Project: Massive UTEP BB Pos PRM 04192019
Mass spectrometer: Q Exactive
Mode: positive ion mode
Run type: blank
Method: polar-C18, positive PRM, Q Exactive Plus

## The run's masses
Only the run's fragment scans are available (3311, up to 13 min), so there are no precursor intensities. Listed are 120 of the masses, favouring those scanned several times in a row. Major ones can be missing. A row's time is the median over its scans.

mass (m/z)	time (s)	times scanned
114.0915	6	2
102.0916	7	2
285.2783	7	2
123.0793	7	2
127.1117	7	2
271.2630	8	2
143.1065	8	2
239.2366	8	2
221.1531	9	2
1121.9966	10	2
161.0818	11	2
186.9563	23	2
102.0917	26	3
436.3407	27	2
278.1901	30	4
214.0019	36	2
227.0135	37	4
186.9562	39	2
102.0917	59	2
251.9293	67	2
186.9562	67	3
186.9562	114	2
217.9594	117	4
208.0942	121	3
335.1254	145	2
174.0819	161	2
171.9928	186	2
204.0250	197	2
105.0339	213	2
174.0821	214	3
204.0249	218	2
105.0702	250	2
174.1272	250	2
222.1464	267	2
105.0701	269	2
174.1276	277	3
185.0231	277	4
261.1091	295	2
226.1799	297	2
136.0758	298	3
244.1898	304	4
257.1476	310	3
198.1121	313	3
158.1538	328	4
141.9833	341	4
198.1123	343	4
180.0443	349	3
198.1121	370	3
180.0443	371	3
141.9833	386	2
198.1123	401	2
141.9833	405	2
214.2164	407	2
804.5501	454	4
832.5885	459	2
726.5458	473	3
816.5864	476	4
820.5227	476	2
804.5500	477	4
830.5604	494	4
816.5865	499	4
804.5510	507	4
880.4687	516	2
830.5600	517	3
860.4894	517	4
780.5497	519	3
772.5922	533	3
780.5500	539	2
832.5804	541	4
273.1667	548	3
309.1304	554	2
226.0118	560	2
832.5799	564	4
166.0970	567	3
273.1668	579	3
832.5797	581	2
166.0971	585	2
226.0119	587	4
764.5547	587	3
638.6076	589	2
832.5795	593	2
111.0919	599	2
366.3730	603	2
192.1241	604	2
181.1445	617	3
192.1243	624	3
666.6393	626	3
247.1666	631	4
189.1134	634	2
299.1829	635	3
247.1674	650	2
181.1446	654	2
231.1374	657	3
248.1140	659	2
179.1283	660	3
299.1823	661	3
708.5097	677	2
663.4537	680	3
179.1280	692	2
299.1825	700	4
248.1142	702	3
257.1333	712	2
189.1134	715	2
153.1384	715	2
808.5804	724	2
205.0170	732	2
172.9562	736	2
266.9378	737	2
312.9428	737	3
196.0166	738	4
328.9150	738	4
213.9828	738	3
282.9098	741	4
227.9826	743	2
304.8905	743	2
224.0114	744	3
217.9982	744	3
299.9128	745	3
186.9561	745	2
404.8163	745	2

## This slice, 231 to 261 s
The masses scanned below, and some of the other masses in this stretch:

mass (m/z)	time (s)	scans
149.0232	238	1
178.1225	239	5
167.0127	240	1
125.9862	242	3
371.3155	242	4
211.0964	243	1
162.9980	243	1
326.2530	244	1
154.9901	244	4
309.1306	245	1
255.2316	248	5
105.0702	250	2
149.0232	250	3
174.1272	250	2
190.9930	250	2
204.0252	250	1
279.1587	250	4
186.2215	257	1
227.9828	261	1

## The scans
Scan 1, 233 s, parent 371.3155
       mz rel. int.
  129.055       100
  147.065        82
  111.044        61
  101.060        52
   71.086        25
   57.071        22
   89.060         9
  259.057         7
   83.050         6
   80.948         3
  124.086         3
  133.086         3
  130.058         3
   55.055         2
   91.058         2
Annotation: Putatively Di(2-ethylhexyl) adipate (C22H42O4, [M+H]+): CCCCC(CC)COC(=O)CCCCC(=O)OCC(CC)CCCC

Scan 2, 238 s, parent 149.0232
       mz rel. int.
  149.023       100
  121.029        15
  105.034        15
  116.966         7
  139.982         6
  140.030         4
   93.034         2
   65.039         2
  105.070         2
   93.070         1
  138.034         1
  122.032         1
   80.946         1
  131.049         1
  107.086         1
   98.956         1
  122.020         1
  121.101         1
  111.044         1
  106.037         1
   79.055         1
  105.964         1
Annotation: Composition C8H5O3+; not identified further. Estimated probability 0.99.

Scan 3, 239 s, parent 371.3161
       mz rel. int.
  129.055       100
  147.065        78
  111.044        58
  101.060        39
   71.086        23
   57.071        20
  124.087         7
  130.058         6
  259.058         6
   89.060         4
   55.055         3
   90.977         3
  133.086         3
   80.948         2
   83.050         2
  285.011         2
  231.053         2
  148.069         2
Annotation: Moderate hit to Di(2-ethylhexyl) adipate, CCCCC(CC)COC(=O)CCCCC(=O)OCC(CC)CCCC; C22H42O4 as [M+H]+. The formula is firmer than the structure.

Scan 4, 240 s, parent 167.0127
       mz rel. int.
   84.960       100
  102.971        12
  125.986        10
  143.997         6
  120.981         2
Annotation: Probably not a sample metabolite as such: calcium adduct ion, CaC5H7N2O2+. Estimated probability 0.89.

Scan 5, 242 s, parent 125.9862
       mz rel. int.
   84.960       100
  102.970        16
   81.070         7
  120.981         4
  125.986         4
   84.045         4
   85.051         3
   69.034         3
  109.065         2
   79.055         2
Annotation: Probably not a sample metabolite as such: calcium adduct ion, CaC3H4NO2+. Estimated probability 0.65.

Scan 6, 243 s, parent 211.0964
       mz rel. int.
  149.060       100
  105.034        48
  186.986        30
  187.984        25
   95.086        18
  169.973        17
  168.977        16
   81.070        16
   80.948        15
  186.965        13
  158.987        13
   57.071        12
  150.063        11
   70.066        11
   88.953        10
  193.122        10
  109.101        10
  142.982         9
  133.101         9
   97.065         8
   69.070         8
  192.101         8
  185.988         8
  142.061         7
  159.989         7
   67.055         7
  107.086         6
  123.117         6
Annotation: Low-mass fragments fit 109.101 C8H13+, 95.086 C7H11+, 81.070 C6H9+, 70.066 C4H8N+, 57.071 C4H9+.

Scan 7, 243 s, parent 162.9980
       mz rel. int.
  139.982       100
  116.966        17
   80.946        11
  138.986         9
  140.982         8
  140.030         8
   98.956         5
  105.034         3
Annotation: Likely inorganic or metal-containing ion. Estimated probability 0.80.

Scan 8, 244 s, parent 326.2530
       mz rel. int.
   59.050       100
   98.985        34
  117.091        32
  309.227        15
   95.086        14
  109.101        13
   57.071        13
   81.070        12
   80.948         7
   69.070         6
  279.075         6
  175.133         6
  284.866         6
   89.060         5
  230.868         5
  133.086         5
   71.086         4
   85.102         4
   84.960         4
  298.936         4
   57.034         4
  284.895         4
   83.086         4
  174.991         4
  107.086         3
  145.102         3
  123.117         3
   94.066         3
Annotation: Tentatively PPG (5), CC(O)COC(C)COC(C)COC(C)COC(C)CO or a related isomer (C15H32O6, [M+NH4]+). Estimated probability 0.66. Likely class: Organooxygen compounds.
Structure candidates for C15H32O6 [M+NH4]+, most likely first:
- PPG (5), CC(O)COC(C)COC(C)COC(C)COC(C)CO (0.37)
- OCCCOCCCOCCCOCCCOCCCO (0.22)
- other (0.41)

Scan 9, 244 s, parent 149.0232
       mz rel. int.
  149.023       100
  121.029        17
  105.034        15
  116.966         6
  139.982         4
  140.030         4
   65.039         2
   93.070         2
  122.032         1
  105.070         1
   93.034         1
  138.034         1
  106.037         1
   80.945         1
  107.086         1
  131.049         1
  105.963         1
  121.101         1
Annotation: Fragment formulas: 121.029 C7H5O2+, 105.034 C7H5O+, 93.034 C6H5O+, 65.039 C5H5+. Composition C8H5O3+; not identified further. Estimated probability 0.99.

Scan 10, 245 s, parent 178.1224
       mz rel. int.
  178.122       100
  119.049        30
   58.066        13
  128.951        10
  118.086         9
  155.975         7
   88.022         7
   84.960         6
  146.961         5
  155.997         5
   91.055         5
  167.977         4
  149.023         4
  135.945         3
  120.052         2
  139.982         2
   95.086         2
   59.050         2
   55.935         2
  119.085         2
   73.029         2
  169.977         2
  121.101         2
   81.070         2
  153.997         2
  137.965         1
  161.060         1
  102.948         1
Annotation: Peaks explained: 119.049 C8H7O+, 95.086 C7H11+, 91.055 C7H7+, 58.066 C3H8N+. [M]+ of C11H16NO, probably trimethyl(phenacyl)azanium, C[N+](C)(C)CC(=O)c1ccccc1.

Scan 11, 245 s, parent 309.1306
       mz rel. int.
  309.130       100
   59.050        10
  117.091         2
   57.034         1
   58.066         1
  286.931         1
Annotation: Low-mass fragments fit 59.050 C3H7O+, 58.066 C3H8N+, 57.034 C3H5O+.

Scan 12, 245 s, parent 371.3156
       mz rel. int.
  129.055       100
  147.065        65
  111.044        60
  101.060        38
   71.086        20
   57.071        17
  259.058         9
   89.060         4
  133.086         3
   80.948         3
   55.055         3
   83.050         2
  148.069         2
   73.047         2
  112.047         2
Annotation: Assigned ions: 147.065 C6H11O4+, 129.055 C6H9O3+, 111.044 C6H7O2+. C22H42O4, seen as [M+H]+. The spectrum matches Di(2-ethylhexyl) adipate, CCCCC(CC)COC(=O)CCCCC(=O)OCC(CC)CCCC (MSI level 2). (Lipids and lipid-like molecules / Fatty Acyls)

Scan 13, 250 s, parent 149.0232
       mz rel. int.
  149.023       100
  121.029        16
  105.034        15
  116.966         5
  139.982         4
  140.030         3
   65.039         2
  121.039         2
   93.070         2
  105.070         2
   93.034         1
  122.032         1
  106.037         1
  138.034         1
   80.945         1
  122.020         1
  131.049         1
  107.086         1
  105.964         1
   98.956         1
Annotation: Composition C8H5O3+; not identified further. Estimated probability 0.99.

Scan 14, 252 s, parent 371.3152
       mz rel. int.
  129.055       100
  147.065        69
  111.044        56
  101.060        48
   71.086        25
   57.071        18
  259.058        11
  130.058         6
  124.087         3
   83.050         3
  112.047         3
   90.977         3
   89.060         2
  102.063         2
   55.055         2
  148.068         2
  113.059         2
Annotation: Assigned product ions: 147.065 C6H11O4+, 129.055 C6H9O3+, 111.044 C6H7O2+, 101.060 C5H9O2+. Neutral formula C22H42O4 ([M+H]+); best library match Di(2-ethylhexyl) adipate, SMILES CCCCC(CC)COC(=O)CCCCC(=O)OCC(CC)CCCC. Compound class: Lipids and lipid-like molecules / Fatty Acyls.

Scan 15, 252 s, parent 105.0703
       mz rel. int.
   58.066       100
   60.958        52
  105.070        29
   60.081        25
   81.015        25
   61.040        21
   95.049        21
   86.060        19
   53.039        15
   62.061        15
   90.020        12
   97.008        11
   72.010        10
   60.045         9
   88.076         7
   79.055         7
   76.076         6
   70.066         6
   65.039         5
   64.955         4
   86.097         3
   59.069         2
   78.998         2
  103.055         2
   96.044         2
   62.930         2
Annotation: Ion formula probably C8H9+. May be an in-source fragment. Some main peaks are unassigned, so the spectrum may be mixed.

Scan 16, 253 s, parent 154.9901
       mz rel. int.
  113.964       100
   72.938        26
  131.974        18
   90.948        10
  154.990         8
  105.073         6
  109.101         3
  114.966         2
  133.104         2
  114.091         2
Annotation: Likely inorganic or metal-containing ion. Estimated probability 0.80.

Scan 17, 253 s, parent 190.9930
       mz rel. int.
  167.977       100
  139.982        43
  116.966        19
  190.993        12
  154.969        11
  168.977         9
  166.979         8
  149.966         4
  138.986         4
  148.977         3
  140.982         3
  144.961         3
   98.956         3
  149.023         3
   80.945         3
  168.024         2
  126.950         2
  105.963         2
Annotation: Likely inorganic or metal-containing ion. Estimated probability 0.80.

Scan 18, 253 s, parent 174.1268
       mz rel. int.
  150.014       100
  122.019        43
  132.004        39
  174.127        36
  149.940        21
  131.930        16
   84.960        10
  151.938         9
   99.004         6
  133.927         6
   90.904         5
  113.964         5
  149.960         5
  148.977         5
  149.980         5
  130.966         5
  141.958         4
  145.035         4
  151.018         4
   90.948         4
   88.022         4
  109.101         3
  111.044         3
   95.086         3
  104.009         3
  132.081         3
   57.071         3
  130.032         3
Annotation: Ion formula probably C12H16N+. The call may need more than this one scan. Some main peaks are unassigned, so the spectrum may be mixed.

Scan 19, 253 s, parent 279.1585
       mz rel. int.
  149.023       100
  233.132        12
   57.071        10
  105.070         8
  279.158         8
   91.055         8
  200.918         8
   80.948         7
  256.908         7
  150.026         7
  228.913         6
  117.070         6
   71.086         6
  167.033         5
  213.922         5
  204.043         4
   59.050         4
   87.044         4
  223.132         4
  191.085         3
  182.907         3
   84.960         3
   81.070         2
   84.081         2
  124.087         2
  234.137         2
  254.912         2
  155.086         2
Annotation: Likely formula C16H22O4 ([M+H]+, ion C16H23O4+). Estimated probability 0.90. Likely class: Benzene and substituted derivatives.
Structure candidates for C16H22O4 [M+H]+, most likely first:
- Octyl hydrogen phthalate, CCCCCCCCOC(=O)c1ccccc1C(=O)O (0.25)
- MEHP, CCCCC(CC)COC(=O)c1ccccc1C(=O)O (0.07)
- Diisobutyl phthalate, CC(C)COC(=O)c1ccccc1C(=O)OCC(C)C (0.07)
- other (0.61)

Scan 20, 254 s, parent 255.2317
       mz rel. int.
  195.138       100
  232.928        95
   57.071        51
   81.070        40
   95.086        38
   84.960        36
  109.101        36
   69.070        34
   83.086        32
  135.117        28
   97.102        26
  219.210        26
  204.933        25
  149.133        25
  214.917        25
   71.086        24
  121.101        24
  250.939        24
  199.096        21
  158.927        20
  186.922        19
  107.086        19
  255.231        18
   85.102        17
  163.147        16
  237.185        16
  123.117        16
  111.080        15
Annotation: Fragment formulas: 95.086 C7H11+, 81.070 C6H9+, 57.071 C4H9+. Composition C16H31O2+; not identified further. Estimated probability 1.00.

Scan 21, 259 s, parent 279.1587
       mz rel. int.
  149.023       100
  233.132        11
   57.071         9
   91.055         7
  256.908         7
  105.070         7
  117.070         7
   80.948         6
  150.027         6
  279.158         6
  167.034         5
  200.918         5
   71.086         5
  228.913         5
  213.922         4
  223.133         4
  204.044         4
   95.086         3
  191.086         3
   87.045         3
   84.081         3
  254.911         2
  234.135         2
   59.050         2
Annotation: Likely formula C16H22O4 ([M+H]+, ion C16H23O4+). Estimated probability 0.90. Likely class: Benzene and substituted derivatives.
Structure candidates for C16H22O4 [M+H]+, most likely first:
- Octyl hydrogen phthalate, CCCCCCCCOC(=O)c1ccccc1C(=O)O (0.25)
- Diisobutyl phthalate, CC(C)COC(=O)c1ccccc1C(=O)OCC(C)C (0.07)
- MEHP, CCCCC(CC)COC(=O)c1ccccc1C(=O)O (0.06)
- other (0.62)

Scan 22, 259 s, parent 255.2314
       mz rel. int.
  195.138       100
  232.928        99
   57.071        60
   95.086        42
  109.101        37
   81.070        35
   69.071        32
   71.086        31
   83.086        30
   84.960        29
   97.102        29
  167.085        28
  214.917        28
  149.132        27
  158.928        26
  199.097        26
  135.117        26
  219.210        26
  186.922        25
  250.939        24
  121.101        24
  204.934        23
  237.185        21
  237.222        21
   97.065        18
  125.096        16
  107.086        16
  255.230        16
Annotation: Composition C16H31O2+; not identified further. This scan alone may not settle the call. Estimated probability 0.98.

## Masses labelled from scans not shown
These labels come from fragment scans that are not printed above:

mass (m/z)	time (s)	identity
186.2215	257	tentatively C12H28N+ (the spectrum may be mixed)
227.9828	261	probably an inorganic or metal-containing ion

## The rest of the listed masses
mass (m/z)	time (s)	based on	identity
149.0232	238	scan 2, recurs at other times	C8H5O3+ (perhaps background, or a peak's tail)
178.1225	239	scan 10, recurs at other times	likely trimethyl(phenacyl)azanium, C11H16NO [M]+ (perhaps background, or a peak's tail)
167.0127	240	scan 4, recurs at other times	probably a calcium adduct ion (perhaps background, or a peak's tail)
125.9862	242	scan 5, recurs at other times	probably a calcium adduct ion (perhaps background, or a peak's tail)
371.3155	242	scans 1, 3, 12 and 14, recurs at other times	putatively Di(2-ethylhexyl) adipate, C22H42O4 [M+H]+, usually a lab contaminant (perhaps background, or a peak's tail)
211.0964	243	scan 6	unknown
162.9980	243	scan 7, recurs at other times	probably an inorganic or metal-containing ion (perhaps background, or a peak's tail)
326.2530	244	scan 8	tentatively PPG (5) or an isomer, C15H32O6 [M+NH4]+, usually a lab contaminant
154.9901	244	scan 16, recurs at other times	probably an inorganic or metal-containing ion (perhaps background, or a peak's tail)
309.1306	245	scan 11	unknown
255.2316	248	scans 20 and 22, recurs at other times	C16H31O2+ (perhaps background, or a peak's tail)
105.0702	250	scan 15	tentatively C8H9+ (the spectrum may be mixed)
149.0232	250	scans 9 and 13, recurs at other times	C8H5O3+ (perhaps background, or a peak's tail)
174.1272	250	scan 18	tentatively C12H16N+ (the spectrum may be mixed)
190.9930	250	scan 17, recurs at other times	probably an inorganic or metal-containing ion (perhaps background, or a peak's tail)
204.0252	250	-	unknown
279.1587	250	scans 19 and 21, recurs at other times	probably C16H22O4 [M+H]+ (perhaps background, or a peak's tail)